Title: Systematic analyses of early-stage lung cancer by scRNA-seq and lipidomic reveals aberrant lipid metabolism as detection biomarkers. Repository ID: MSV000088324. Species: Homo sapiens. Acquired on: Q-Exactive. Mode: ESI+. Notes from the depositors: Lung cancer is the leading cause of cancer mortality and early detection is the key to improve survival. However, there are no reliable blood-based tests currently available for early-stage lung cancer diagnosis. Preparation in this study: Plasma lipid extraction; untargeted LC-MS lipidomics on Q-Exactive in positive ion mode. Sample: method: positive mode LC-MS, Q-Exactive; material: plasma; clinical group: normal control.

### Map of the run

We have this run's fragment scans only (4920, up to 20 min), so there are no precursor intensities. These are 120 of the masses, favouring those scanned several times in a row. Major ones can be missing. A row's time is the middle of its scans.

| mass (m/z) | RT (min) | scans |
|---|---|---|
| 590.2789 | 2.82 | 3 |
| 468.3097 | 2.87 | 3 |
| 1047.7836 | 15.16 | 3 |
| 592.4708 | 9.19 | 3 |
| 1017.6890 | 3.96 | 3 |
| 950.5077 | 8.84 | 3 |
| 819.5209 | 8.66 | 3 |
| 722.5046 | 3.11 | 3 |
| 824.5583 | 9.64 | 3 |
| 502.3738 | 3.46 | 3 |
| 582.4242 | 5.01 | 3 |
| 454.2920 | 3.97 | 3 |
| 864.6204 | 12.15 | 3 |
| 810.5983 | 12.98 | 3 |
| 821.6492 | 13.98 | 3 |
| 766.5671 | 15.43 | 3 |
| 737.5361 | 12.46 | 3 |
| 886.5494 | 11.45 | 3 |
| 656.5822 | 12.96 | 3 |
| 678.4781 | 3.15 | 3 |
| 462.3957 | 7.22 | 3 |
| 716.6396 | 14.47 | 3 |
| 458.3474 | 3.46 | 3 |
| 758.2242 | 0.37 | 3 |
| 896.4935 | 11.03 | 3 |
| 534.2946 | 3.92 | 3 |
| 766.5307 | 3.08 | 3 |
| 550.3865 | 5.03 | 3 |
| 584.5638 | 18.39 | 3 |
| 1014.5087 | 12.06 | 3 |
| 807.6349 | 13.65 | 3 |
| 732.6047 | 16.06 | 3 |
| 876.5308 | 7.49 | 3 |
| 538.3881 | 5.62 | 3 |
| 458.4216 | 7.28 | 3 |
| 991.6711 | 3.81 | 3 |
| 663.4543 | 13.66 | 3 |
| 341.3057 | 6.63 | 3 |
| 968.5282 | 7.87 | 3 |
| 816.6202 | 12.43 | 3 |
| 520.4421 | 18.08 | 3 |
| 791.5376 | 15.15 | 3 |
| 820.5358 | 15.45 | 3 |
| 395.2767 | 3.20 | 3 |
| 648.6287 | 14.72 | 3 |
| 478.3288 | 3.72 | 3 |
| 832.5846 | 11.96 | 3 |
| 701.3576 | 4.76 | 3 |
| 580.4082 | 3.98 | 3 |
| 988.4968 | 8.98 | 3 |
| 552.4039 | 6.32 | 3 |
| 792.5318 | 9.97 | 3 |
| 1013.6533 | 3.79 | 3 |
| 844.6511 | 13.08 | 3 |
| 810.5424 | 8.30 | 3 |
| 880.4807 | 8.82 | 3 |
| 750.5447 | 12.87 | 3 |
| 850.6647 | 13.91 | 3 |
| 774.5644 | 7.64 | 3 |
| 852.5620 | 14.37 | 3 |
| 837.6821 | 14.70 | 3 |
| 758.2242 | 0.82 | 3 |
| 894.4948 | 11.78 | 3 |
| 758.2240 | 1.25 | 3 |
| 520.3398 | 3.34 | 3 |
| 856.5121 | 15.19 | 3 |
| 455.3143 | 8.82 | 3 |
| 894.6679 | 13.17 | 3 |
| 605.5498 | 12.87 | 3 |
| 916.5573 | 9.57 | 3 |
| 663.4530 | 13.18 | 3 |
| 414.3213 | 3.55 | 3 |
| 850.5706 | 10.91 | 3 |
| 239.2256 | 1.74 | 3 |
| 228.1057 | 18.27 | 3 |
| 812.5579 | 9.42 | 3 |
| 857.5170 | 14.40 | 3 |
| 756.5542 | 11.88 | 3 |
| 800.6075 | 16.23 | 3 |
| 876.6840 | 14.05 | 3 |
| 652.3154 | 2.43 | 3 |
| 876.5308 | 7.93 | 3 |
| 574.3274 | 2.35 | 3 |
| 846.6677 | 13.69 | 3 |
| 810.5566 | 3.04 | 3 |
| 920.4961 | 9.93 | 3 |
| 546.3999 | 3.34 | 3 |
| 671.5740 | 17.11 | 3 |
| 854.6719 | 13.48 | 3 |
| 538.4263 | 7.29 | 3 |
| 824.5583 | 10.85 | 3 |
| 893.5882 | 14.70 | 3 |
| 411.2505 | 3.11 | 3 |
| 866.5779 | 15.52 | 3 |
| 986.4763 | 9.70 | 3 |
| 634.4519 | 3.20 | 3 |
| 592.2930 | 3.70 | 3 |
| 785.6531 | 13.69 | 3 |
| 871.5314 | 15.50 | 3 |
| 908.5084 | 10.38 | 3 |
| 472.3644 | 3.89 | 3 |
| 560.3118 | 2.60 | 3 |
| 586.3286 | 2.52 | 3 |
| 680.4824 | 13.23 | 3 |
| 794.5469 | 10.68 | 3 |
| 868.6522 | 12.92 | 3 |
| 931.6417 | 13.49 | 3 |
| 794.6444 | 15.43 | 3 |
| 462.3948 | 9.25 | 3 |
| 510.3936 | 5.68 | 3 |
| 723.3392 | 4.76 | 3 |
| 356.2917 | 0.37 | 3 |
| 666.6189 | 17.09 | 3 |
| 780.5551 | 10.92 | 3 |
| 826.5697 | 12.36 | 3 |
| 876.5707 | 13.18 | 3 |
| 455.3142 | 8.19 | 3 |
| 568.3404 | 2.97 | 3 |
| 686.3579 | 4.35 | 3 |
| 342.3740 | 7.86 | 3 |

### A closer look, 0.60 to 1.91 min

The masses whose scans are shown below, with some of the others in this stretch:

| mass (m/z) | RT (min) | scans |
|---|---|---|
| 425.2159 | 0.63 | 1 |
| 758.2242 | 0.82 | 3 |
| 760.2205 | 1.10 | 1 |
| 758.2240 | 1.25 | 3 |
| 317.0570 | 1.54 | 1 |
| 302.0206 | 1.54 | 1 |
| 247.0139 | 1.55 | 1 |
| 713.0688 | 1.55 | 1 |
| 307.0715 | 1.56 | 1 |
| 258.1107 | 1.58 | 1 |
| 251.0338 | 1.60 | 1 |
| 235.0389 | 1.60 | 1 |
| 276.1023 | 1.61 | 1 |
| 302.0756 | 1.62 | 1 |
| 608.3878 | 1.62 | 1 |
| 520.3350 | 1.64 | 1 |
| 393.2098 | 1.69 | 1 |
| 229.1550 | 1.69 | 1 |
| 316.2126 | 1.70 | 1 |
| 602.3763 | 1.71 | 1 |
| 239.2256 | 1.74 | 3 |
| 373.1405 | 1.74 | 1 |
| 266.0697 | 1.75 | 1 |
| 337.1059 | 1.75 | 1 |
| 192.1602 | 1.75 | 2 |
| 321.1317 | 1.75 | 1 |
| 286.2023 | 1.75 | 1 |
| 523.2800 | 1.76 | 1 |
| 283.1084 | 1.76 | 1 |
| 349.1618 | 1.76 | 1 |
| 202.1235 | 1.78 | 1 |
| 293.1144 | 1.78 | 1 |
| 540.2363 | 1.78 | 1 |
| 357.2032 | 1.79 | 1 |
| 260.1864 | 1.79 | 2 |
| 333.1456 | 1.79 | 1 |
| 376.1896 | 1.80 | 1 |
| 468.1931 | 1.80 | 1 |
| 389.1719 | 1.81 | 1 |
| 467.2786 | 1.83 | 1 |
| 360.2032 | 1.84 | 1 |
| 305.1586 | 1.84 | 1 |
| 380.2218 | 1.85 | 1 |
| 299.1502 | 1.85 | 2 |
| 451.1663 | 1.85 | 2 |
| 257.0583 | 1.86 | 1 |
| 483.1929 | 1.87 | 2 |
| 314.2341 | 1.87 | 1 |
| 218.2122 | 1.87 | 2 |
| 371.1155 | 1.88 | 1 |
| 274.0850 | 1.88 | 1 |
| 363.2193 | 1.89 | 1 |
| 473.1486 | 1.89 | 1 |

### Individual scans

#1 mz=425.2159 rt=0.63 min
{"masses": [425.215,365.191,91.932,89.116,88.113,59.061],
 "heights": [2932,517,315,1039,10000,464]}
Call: [2M+Na]+ of C13H15NO; best candidate, uncertain: 6-ethoxy-2,4-dimethylquinoline, CCOc1ccc2nc(C)cc(C)c2c1. Another ion of the same compound would help confirm this. Confidence 0.56.
Peak formulas, by exact mass:
- 59.061 C2H7N2+
- 88.113 C5H14N+
- 365.191 C25H26NaO+ loss of CH4N2O

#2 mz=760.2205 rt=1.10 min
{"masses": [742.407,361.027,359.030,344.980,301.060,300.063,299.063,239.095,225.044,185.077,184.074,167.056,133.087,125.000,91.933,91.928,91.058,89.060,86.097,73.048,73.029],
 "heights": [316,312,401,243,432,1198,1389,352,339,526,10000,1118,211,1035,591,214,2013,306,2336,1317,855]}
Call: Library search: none. No confident formula. By mass alone: 86.097 C5H12N+, 73.029 C3H5O2+.

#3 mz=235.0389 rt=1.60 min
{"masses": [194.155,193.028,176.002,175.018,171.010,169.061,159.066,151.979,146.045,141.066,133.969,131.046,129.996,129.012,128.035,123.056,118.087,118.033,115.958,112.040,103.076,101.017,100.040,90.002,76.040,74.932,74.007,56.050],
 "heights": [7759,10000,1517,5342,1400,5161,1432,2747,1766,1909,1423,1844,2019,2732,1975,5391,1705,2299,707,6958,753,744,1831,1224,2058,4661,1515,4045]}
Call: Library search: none. No confident formula. Precursor loses C2H2O to 193.028, C2H4O2 to 175.018. By mass alone: 100.040 C4H6NO2+, 76.040 C2H6NO2+, 56.050 C3H6N+.

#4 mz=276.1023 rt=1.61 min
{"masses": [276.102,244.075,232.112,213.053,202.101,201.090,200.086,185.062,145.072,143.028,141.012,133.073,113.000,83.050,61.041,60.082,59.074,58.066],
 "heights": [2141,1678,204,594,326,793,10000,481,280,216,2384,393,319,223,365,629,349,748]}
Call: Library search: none. Formula candidates: C10H18N3O4S+ 0.21. Precursor loses CH4O to 244.075. By mass alone: 60.082 C3H10N+, 58.066 C3H8N+.

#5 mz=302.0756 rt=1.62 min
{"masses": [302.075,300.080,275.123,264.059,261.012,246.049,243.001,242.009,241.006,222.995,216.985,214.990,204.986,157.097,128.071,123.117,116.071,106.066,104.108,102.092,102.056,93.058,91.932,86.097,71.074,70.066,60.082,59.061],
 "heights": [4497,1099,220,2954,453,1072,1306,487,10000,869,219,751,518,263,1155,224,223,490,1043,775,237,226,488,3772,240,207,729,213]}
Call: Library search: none. No confident formula. By mass alone: 86.097 C5H12N+, 60.082 C3H10N+. Commonly read as 86.097 (leucine or isoleucine immonium), though other structures fit.

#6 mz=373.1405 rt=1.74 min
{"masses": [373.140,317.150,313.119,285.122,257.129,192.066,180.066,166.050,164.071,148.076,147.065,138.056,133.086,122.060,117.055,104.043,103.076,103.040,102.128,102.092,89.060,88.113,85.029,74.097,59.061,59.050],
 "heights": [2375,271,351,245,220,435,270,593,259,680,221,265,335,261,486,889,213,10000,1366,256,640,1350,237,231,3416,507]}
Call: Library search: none. Formula candidates: C19H21N2O6+ 0.50. Top candidate: [M+H]+ of C19H20N2O6. Under C19H21N2O6+: assigned ions: 192.066 C10H10NO3+, 166.050 C8H8NO3+, 148.076 C9H10NO+, 117.055 C5H9O3+, 103.040 C4H7O3+, 89.060 C4H9O2+, 88.113 C5H14N+, 59.061 C2H7N2+, 59.050 C3H7O+.

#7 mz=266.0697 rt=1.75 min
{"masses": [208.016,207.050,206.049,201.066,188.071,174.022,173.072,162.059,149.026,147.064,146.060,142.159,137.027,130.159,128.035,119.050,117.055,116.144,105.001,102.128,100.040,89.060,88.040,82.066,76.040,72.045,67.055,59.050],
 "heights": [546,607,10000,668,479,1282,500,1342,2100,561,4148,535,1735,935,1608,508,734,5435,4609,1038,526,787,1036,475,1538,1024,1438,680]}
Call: C9H16NO6S+; most likely C9H15NO6S as [M+H]+. No structure assigned. Confidence 0.75.
Peak formulas, by exact mass:
- 59.050 C3H7O+
- 67.055 C5H7+ loss of C4H9NO6S
- 72.045 C3H6NO+ loss of C6H10O5S
- 76.040 C2H6NO2+ loss of C7H10O4S
- 82.066 C5H8N+ loss of C4H8O6S
- 88.040 C3H6NO2+ loss of C6H10O4S
- 89.060 C4H9O2+ loss of C5H7NO4S
- 100.040 C4H6NO2+ loss of C5H10O4S
- 102.128 C6H16N+ loss of C3O6S
- 105.001 C3H5O2S+ loss of C6H11NO4
- 117.055 C5H9O3+ loss of C4H7NO3S
- 119.050 C8H7O+
- 128.035 C5H6NO3+ loss of C4H10O3S
- 137.027 C4H9O3S+ loss of C5H7NO3
- 146.060 C9H8NO+
- 149.026 C8H5O3+
- 162.059 C6H12NO2S+ loss of C3H4O4
- 174.022 C6H8NO3S+ loss of C3H8O3
- 206.049 C7H12NO4S+ loss of C2H4O2

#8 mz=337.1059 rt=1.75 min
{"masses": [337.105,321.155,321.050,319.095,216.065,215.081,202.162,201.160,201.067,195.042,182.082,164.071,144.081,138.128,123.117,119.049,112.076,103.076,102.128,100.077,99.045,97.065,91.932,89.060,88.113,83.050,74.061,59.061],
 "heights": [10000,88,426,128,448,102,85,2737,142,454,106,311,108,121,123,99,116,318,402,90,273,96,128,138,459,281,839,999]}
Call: Tentative composition C15H22KO6+. Another ion of the same compound would help confirm this.

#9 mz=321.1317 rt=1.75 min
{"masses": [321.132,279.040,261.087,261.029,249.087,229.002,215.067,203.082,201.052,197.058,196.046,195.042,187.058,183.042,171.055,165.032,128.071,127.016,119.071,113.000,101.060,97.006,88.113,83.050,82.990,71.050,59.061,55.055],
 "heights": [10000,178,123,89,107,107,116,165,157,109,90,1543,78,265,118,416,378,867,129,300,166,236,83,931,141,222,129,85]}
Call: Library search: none. No confident formula. By mass alone: 119.071 C5H11O3+, 88.113 C5H14N+, 59.061 C2H7N2+, 55.055 C4H7+.

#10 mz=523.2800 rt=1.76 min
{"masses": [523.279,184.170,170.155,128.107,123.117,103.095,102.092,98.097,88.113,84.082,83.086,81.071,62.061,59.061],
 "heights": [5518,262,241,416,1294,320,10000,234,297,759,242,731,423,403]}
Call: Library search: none. No confident formula. By mass alone: 84.082 C5H10N+, 81.071 C6H9+.

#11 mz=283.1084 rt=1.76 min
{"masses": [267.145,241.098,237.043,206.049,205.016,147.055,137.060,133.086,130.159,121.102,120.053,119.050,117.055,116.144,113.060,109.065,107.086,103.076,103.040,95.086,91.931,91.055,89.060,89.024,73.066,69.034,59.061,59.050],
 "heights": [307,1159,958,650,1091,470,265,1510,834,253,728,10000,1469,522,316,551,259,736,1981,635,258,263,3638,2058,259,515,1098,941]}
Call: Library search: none. No confident formula. Precursor loses C2H2O to 241.098. By mass alone: 130.159 C8H20N+, 117.055 C5H9O3+, 116.144 C7H18N+, 103.040 C4H7O3+, 95.086 C7H11+, 89.060 C4H9O2+, 89.024 C3H5O3+, 59.061 C2H7N2+, 59.050 C3H7O+. Commonly read as 89.060 (polyethylene glycol unit), though other structures fit.

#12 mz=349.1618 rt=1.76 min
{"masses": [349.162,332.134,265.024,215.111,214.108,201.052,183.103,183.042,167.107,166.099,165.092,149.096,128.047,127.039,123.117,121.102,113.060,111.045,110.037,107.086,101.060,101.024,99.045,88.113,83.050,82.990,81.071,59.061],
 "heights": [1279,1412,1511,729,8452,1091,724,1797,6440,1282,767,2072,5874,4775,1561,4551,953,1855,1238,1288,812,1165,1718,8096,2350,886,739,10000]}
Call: Tentative composition C14H25N2O8+. This scan alone may not settle the call. Confidence 0.71.
Candidates for C14H24N2O8 [M+H]+, with the chance of each:
- O=C(O)CCN(CCC(=O)O)CCN(CCC(=O)O)CCC(=O)O, p=25%
- COC(=O)CN(CCN(CC(=O)OC)CC(=O)OC)CC(=O)OC, p=7%
- something else, p=68%
Peak formulas, by exact mass:
- 59.061 C2H7N2+
- 81.071 C6H9+
- 83.050 C5H7O+
- 88.113 C5H14N+
- 99.045 C5H7O2+
- 101.024 C4H5O3+
- 101.060 C5H9O2+
- 107.086 C8H11+
- 111.045 C6H7O2+
- 113.060 C6H9O2+
- 121.102 C9H13+
- 123.117 C9H15+
- 127.039 C6H7O3+
- 149.096 C10H13O+
- 165.092 C10H13O2+ loss of C4H12N2O6
- 167.107 C10H15O2+ loss of C4H10N2O6
- 183.042 C7H7N2O4+
- 183.103 C10H15O3+ loss of C4H10N2O5
- 201.052 C7H9N2O5+ loss of C7H16O3
- 214.108 C10H16NO4+ loss of C4H9NO4
- 332.134 C14H22NO8+ loss of NH3
- 349.162 precursor

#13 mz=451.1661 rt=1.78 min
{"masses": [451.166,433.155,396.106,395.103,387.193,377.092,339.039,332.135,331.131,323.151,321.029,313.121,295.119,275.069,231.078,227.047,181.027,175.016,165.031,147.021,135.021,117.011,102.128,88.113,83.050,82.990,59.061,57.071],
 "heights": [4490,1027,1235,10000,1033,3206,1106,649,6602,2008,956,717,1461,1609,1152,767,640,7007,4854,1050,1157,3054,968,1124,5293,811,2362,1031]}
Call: Tentative composition C19H33O8P2+. Confidence 0.61.
Peak formulas, by exact mass:
- 57.071 C4H9+
- 82.990 H4O3P+
- 83.050 C5H7O+
- 135.021 C4H8O3P+
- 147.021 C5H8O3P+
- 165.031 C5H10O4P+
- 175.016 C6H8O4P+
- 181.027 C5H10O5P+
- 227.047 C10H12O4P+
- 231.078 C10H16O4P+
- 313.121 C15H22O5P+ loss of C4H11O3P
- 321.029 C11H15O7P2+ loss of C8H18O
- 339.039 C11H17O8P2+ loss of C8H16
- 377.092 C15H23O7P2+ loss of C4H10O
- 395.103 C15H25O8P2+ loss of C4H8
- 433.155 C19H31O7P2+ loss of H2O
- 451.166 precursor

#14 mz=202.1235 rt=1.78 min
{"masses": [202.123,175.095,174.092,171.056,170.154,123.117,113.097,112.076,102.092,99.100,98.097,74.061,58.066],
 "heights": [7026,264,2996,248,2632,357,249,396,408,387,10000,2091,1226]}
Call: Tentative composition C13H16NO+. This scan alone may not settle the call. Confidence 0.80.
Candidates for C13H15NO [M+H]+, with the chance of each:
- 6-ethoxy-2,4-dimethylquinoline, CCOc1ccc2nc(C)cc(C)c2c1, p=24%
- something else, p=76%
Peak formulas, by exact mass:
- 58.066 C3H8N+ loss of C10H8O
- 74.061 C3H8NO+ loss of C10H8
- 98.097 C6H12N+ loss of C7H4O
- 102.092 C5H12NO+ loss of C8H4
- 174.092 C11H12NO+ loss of C2H4
- 202.123 precursor

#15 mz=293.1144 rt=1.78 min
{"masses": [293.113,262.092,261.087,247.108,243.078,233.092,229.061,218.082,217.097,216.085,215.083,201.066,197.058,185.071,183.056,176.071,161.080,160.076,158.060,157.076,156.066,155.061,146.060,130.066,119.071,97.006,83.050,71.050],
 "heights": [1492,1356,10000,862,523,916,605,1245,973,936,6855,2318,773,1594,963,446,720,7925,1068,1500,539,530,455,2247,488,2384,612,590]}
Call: Likely calcium adduct ion: CaC11H22N2O3Na+. Confidence 0.67.

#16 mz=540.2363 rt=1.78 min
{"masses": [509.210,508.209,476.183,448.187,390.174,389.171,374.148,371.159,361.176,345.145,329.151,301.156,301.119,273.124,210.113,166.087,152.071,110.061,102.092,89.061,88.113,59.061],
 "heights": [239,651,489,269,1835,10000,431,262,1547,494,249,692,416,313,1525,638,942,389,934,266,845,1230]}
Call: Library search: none. No confident formula. By mass alone: 88.113 C5H14N+, 59.061 C2H7N2+.

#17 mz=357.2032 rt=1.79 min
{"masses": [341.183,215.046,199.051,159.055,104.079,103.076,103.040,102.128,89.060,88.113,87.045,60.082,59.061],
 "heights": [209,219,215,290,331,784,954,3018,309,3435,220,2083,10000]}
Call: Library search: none. Formula candidates: C17H29N2O6+ 0.33. By mass alone: 103.040 C4H7O3+, 102.128 C6H16N+, 88.113 C5H14N+, 60.082 C3H10N+, 59.061 C2H7N2+.

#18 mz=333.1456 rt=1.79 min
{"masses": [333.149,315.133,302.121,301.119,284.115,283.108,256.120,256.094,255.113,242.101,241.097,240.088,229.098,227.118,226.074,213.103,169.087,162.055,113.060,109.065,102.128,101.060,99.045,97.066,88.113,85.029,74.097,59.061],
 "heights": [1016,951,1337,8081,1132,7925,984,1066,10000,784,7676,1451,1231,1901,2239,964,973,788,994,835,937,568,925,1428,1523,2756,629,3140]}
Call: C17H21N2O5+; most likely C17H20N2O5 as [M+H]+. No structure assigned. Confidence 0.90.
Peak formulas, by exact mass:
- 59.061 C2H7N2+
- 74.097 C4H12N+
- 85.029 C4H5O2+
- 88.113 C5H14N+
- 97.066 C6H9O+
- 99.045 C5H7O2+
- 101.060 C5H9O2+
- 109.065 C7H9O+
- 113.060 C6H9O2+
- 162.055 C9H8NO2+ loss of C8H13NO3
- 169.087 C9H13O3+ loss of C8H8N2O2
- 213.103 C13H13N2O+ loss of C4H8O4
- 226.074 C10H12NO5+ loss of C7H9N
- 227.118 C14H15N2O+ loss of C3H6O4
- 229.098 C13H13N2O2+ loss of C4H8O3
- 240.088 C11H14NO5+ loss of C6H7N
- 241.097 C14H13N2O2+ loss of C3H8O3
- 255.113 C15H15N2O2+ loss of C2H6O3
- 256.120 C12H18NO5+ loss of C5H3N
- 283.108 C16H15N2O3+
- 301.119 C16H17N2O4+ loss of CH4O
- 315.133 C17H19N2O4+ loss of H2O
- 333.149 precursor

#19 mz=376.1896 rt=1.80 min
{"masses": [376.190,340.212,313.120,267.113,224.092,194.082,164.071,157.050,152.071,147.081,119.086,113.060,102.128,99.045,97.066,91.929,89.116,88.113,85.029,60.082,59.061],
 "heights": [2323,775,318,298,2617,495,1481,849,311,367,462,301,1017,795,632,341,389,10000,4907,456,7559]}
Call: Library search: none. Formula candidates: C16H30N3O5S+ 0.09. By mass alone: 102.128 C6H16N+, 88.113 C5H14N+, 85.029 C4H5O2+, 59.061 C2H7N2+. Commonly read as 85.029 (the acylcarnitine marker), though other structures fit.

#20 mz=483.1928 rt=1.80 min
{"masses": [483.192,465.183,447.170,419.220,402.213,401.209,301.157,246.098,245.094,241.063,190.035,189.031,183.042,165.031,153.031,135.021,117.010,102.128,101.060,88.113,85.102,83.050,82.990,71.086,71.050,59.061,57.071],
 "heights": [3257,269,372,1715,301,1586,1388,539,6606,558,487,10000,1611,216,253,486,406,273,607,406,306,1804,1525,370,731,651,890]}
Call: Likely metal adduct ion. Confidence 0.58.

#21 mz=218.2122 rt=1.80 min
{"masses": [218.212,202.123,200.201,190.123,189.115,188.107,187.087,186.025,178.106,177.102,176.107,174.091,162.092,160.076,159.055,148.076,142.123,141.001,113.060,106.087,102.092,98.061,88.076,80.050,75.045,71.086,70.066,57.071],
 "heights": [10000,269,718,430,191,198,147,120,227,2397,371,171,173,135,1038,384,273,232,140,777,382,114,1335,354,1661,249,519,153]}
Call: C12H28NO2+; most likely C12H27NO2 as [M+H]+. No structure assigned. Confidence 0.85.
Candidates, with the chance of each:
- 2-[2-hydroxyethyl(octyl)amino]ethanol, CCCCCCCCN(CCO)CCO as [M+H]+, p=26%
- Dodecanoic acid, CCCCCCCCCCCC(=O)O as [M+NH4]+, p=20%
- something else, p=54%
Peak formulas, by exact mass:
- 57.071 C4H9+ loss of C8H19NO2
- 70.066 C4H8N+
- 71.086 C5H11+ loss of C7H17NO2
- 75.045 C3H7O2+ loss of C9H21N
- 88.076 C4H10NO+ loss of C8H18O
- 102.092 C5H12NO+ loss of C7H16O
- 106.087 C4H12NO2+ loss of C8H16
- 200.201 C12H26NO+ loss of H2O
- 218.212 precursor

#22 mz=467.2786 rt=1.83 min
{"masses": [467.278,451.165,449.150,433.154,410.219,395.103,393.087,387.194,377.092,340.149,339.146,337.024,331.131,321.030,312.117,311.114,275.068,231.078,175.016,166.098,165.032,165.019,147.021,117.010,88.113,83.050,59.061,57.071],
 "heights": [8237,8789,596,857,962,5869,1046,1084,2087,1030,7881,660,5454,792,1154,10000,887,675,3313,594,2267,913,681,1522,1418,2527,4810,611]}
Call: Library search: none. No confident formula. By mass alone: 88.113 C5H14N+, 59.061 C2H7N2+, 57.071 C4H9+.

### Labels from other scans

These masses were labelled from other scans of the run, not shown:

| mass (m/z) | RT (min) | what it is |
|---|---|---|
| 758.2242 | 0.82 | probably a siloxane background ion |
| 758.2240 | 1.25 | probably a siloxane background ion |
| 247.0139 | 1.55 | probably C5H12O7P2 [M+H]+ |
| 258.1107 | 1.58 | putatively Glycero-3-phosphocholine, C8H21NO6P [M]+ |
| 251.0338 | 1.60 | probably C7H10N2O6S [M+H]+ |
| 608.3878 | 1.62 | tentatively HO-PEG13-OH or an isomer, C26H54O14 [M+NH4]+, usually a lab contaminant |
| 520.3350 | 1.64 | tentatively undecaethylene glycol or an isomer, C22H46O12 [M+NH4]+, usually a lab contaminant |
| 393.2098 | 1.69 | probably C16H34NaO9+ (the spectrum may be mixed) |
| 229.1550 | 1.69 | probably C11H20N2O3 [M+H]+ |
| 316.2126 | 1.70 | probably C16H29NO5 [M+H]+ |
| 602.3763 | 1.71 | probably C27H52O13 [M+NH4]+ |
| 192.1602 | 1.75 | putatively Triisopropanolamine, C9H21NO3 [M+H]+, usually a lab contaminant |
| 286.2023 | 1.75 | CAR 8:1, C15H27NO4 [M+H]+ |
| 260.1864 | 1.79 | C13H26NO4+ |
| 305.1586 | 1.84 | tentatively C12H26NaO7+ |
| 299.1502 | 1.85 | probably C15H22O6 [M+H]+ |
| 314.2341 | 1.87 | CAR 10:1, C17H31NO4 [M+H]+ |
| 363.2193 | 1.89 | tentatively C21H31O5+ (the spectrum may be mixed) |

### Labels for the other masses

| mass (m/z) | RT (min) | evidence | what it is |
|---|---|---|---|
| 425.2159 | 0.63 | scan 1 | tentatively 6-ethoxy-2,4-dimethylquinoline, C13H15NO [2M+Na]+ |
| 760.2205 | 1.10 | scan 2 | unlabelled |
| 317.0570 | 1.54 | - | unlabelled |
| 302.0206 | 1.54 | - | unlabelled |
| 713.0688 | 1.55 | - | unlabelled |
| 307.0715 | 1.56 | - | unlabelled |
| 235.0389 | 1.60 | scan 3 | unlabelled |
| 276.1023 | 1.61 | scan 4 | unlabelled |
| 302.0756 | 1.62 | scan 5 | unlabelled |
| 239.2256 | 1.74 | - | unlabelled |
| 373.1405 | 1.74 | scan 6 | unlabelled |
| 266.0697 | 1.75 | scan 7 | probably C9H15NO6S [M+H]+ |
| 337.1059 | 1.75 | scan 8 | tentatively C15H22KO6+ |
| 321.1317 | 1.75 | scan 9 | unlabelled |
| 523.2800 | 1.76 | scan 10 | unlabelled |
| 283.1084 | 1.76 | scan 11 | unlabelled |
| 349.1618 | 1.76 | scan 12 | tentatively C14H25N2O8+ |
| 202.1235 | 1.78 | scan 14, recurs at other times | tentatively C13H16NO+ (perhaps background, or a peak's tail) |
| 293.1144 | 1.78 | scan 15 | probably a calcium adduct ion |
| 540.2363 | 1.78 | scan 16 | unlabelled |
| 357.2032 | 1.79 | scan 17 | unlabelled |
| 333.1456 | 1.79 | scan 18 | probably C17H20N2O5 [M+H]+ |
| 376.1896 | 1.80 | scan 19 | unlabelled |
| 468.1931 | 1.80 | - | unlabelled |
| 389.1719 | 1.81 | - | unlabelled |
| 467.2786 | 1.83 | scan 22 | unlabelled |
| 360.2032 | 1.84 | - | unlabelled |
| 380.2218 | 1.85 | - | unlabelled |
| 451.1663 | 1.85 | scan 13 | tentatively C19H33O8P2+ |
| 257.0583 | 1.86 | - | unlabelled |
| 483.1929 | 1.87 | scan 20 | probably a metal adduct ion |
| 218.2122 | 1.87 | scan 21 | probably C12H27NO2 [M+H]+ |
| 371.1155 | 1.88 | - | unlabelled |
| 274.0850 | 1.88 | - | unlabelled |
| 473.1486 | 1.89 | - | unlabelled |